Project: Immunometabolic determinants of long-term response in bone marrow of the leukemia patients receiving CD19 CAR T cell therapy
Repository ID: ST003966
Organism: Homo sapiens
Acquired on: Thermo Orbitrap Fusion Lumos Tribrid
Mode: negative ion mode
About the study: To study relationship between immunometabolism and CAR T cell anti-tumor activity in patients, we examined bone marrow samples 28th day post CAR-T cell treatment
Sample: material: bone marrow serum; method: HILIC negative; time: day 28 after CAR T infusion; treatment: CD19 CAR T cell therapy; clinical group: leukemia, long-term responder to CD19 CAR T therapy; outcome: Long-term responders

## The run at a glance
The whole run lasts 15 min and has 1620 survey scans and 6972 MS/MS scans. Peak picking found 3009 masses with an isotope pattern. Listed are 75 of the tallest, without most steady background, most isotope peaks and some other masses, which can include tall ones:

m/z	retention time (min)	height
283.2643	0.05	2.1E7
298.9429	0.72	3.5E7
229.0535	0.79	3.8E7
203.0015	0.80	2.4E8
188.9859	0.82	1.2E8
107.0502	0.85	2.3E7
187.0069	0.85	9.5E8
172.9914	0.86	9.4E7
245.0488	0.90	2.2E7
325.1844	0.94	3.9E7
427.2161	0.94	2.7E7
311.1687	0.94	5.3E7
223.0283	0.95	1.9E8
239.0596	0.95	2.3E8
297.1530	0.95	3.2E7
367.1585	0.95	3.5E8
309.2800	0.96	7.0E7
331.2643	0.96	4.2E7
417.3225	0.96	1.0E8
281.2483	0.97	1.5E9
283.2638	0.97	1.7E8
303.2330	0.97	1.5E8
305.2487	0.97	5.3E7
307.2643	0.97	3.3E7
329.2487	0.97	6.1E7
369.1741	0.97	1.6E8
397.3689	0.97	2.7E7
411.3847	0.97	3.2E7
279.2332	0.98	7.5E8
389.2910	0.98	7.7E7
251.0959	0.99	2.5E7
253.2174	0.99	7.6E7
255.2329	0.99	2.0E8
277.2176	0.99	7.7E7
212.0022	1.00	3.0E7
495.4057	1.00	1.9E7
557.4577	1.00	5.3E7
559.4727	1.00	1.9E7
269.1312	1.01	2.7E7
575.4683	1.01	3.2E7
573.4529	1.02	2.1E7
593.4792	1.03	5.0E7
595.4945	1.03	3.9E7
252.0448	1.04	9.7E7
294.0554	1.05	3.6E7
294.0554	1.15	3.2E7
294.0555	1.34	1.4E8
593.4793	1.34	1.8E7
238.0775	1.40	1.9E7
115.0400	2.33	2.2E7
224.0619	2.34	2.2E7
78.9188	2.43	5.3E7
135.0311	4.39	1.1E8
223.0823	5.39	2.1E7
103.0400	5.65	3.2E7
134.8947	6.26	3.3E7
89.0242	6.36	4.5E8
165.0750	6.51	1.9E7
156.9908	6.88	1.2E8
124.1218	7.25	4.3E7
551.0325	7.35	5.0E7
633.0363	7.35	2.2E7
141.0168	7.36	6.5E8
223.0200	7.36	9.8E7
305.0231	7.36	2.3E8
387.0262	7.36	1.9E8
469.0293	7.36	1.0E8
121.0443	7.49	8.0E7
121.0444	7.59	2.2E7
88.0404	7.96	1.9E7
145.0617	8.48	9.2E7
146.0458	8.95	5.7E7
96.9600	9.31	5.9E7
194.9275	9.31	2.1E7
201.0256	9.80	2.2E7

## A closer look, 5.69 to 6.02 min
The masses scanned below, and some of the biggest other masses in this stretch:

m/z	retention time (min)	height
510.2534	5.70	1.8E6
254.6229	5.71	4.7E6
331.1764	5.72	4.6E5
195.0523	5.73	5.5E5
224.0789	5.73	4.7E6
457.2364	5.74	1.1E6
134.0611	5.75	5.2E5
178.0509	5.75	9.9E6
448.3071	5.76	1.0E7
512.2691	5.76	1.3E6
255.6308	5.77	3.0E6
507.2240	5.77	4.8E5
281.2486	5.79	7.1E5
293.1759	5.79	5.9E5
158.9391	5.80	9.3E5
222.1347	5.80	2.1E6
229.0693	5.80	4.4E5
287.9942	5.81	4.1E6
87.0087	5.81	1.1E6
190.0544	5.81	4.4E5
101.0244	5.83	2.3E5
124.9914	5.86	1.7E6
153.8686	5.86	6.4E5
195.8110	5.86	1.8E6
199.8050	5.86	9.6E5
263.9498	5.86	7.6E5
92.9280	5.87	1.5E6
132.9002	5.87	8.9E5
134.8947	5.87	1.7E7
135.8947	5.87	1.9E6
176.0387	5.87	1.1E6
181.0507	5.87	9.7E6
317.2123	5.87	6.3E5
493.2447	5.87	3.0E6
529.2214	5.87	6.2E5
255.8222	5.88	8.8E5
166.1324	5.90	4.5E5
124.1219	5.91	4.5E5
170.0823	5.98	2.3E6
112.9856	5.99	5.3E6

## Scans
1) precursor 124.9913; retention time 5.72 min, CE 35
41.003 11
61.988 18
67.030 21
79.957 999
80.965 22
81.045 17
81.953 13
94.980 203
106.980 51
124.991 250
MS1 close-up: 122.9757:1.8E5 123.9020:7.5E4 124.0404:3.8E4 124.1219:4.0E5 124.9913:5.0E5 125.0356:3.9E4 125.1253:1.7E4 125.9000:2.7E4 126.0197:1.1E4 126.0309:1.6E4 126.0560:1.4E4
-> [M-H]- of C2H6O4S, probably Isethionic acid, O=S(=O)(O)CCO. Class: Organic sulfonic acids and derivatives.
Fragment ions:
- 94.980: CH3O3S- (loss of CH2O)
- 106.980: C2H3O3S- (loss of H2O)
- 124.991: C2H5O4S- precursor
Candidates for C2H6O4S [M-H]-, with the chance of each:
- Isethionic acid, O=S(=O)(O)CCO (0.89)
- none of these (0.11)

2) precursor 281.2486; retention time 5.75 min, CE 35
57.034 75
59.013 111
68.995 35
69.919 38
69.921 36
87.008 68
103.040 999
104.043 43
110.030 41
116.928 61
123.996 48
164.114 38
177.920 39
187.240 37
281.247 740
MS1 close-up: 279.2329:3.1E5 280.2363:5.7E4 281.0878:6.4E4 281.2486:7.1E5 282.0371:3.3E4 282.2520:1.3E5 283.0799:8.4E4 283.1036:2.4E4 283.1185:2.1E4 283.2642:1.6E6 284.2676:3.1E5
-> Best ion formula, uncertain: C18H33O2-. A better scan would help confirm this. Much of the strong signal is not assigned to this ion.

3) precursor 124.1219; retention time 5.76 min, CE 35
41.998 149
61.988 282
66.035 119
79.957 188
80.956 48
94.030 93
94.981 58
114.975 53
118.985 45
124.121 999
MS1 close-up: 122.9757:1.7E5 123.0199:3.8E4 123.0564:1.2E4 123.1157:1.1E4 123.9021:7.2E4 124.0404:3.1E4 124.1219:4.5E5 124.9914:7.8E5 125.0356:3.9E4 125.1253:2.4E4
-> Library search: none. No formula scored well.

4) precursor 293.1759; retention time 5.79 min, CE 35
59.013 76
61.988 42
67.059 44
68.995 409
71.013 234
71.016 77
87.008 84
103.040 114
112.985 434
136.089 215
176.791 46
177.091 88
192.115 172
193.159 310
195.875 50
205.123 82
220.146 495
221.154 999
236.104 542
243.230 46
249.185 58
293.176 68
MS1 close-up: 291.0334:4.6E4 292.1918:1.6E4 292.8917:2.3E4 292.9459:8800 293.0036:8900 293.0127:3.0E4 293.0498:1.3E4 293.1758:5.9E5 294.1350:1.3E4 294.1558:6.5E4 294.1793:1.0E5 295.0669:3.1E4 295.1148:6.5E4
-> Composition C17H25O4-; not identified further.
Fragment ions:
- 59.013: C2H3O2-
- 71.013: C3H3O2-
- 87.008: C3H3O3-
- 103.040: C4H7O3-
- 136.089: C9H12O-•
- 177.091: C11H13O2-
- 192.115: C12H16O2-•
- 193.159: C13H21O-
- 205.123: C13H17O2- (loss of C4H8O2)
- 220.146: C14H20O2-•
- 221.154: C14H21O2- (loss of C3H4O2)
- 236.104: C13H16O4-•
- 249.185: C16H25O2- (loss of CO2)
- 293.176: C17H25O4- precursor

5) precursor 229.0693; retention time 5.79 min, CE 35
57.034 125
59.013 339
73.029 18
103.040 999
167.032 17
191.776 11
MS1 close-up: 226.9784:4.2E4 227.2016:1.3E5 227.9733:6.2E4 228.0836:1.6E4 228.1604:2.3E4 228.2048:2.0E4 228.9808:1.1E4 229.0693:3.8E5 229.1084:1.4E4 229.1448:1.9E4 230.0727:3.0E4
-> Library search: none. No formula scored well. Fragments with one fitting formula: 103.040 C4H7O3-, 59.013 C2H3O2-, 57.034 C3H5O-.

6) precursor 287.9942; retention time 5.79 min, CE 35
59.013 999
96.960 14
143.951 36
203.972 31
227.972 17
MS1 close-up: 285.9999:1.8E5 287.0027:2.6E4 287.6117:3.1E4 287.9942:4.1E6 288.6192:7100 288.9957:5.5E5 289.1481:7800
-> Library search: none. Candidate ion formulas, none certain: C8H8N3O5P2-, score 0.31. Fragments with one fitting formula: 59.013 C2H3O2-.

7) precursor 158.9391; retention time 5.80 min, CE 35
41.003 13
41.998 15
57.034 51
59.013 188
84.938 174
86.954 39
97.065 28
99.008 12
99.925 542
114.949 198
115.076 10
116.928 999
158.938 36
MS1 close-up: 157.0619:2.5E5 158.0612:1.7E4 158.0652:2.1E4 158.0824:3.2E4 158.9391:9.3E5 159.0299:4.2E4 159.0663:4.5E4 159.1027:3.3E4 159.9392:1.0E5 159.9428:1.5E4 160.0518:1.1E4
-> Reads as inorganic or metal-containing ion.

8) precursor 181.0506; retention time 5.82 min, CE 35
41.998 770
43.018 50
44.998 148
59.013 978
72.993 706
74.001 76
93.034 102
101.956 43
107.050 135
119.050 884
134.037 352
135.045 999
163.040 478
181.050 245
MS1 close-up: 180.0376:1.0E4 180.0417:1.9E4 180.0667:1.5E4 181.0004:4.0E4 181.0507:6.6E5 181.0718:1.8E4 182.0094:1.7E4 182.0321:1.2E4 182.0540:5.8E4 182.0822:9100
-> Formula C9H10O4, ion [M-H]-. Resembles Hydroxyphenyllactic acid (O=C(O)C(O)Cc1ccc(O)cc1) but not peak for peak; possibly an isomer. Could also be 4-Hydroxyphenyllactic acid (CC(O)(C(=O)O)c1ccc(O)cc1). Belongs to Phenylpropanoids and polyketides / Phenylpropanoic acids.
Fragment ions:
- 44.998: CHO2-
- 72.993: C2HO3-
- 93.034: C6H5O- (loss of C3H4O3)
- 107.050: C7H7O- (loss of C2H2O3)
- 119.050: C8H7O- (loss of CH2O3)
- 134.037: C8H6O2-•
- 135.045: C8H7O2- (loss of CH2O2)
- 163.040: C9H7O3- (loss of H2O)
- 181.050: C9H9O4- precursor

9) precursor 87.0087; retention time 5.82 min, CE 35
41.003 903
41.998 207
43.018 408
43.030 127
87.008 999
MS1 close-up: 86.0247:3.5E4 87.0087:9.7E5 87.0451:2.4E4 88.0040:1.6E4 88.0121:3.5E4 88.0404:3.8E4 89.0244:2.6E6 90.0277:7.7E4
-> Composition C3H3O3-; not identified further.
Fragment ions:
- 41.003: C2HO- (loss of CH2O2)
- 43.018: C2H3O- (loss of CO2)
- 87.008: C3H3O3- precursor

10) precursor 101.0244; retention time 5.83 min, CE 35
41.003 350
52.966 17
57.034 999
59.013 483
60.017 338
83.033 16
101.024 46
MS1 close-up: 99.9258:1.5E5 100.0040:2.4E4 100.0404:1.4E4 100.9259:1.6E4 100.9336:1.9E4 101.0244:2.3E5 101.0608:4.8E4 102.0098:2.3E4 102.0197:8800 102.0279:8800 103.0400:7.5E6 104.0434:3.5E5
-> Composition C4H5O3-; not identified further. Possibly formed in the source.
Fragment ions:
- 41.003: C2HO- (loss of C2H4O2)
- 57.034: C3H5O- (loss of CO2)
- 59.013: C2H3O2- (loss of C2H2O)
- 101.024: C4H5O3- precursor

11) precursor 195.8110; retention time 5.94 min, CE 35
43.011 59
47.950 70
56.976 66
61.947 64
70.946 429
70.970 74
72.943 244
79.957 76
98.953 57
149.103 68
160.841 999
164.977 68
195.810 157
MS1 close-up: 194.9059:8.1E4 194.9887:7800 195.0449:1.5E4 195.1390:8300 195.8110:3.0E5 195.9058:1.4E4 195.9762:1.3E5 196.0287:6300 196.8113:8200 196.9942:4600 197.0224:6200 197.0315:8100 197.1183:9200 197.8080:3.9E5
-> Reads as inorganic or metal-containing ion.

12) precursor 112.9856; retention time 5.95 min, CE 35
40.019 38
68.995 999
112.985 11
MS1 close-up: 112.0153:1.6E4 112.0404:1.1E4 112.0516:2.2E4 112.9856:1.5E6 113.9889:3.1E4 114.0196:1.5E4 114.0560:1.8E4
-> [M-H]- of C2HF3O2; a weak lead is Trifluoroacetic acid, O=C(O)C(F)(F)F or something close to it. Class: Carboxylic acids and derivatives.
Fragment ions:
- 68.995: CF3- (loss of CO2)
- 112.985: C2F3O2- precursor
Candidates for C2HF3O2 [M-H]-, with the chance of each:
- Trifluoroacetic acid, O=C(O)C(F)(F)F (0.49)
- none of these (0.51)

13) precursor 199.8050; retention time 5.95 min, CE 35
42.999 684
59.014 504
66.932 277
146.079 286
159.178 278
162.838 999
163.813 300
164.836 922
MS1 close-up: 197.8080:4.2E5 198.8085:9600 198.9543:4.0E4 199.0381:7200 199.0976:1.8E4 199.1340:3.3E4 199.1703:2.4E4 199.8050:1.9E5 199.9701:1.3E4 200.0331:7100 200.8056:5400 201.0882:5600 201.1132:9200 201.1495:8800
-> Reads as inorganic or metal-containing ion.

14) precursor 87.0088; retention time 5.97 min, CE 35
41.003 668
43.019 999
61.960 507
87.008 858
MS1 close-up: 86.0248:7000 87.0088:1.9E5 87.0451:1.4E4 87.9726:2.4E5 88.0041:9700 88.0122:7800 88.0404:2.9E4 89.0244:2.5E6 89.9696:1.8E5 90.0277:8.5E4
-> Composition C3H3O3-; not identified further.
Fragment ions:
- 41.003: C2HO- (loss of CH2O2)
- 43.019: C2H3O- (loss of CO2)
- 87.008: C3H3O3- precursor

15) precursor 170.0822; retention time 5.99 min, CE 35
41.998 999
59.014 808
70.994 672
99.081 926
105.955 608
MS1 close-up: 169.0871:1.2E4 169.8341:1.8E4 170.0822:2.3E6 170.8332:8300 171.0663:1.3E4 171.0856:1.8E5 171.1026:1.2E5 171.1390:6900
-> Composition C8H12NO3-; not identified further.
Fragment ions:
- 41.998: CNO-
- 59.014: C2H3O2-
- 99.081: C6H11O- (loss of C2HNO2)

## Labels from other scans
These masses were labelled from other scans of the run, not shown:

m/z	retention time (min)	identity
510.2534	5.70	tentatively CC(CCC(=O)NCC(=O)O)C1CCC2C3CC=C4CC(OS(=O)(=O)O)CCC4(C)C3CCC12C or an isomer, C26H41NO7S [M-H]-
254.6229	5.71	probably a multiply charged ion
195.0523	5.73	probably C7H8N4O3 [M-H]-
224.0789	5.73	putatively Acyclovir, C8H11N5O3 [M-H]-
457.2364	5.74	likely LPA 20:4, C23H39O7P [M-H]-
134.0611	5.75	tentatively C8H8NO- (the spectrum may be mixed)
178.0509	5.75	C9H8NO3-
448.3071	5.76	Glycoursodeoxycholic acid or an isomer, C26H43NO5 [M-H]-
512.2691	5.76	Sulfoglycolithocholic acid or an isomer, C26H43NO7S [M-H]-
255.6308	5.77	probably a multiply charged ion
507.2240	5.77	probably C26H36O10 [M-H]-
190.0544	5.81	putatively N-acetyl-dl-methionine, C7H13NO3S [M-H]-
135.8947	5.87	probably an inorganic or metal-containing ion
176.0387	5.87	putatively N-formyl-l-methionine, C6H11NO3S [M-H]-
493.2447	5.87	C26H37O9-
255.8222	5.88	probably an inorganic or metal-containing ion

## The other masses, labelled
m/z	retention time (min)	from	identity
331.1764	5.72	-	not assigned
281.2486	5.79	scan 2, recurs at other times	tentatively C18H33O2- (the spectrum may be mixed) (perhaps background, or a peak's tail)
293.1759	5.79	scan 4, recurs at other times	C17H25O4- (perhaps background, or a peak's tail)
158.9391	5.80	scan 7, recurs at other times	probably an inorganic or metal-containing ion (perhaps background, or a peak's tail)
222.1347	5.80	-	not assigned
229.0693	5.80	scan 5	not assigned
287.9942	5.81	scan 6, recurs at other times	not assigned (perhaps background, or a peak's tail)
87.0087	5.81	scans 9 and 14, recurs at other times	C3H3O3- (perhaps background, or a peak's tail)
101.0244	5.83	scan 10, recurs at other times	C4H5O3- (perhaps background, or a peak's tail)
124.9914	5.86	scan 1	likely Isethionic acid, C2H6O4S [M-H]-
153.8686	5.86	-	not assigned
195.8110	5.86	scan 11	probably an inorganic or metal-containing ion
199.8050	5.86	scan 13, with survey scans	probably an isotope peak of 197.8080
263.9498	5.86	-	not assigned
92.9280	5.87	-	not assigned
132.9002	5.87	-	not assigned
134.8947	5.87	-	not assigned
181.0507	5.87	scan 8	tentatively Hydroxyphenyllactic acid or an isomer, C9H10O4 [M-H]-
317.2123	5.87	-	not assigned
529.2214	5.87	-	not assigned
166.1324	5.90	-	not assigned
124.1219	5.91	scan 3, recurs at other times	not assigned (perhaps background, or a peak's tail)
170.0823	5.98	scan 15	C8H12NO3-
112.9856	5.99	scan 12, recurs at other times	tentatively Trifluoroacetic acid or an isomer, C2HF3O2 [M-H]-, usually a lab contaminant (perhaps background, or a peak's tail)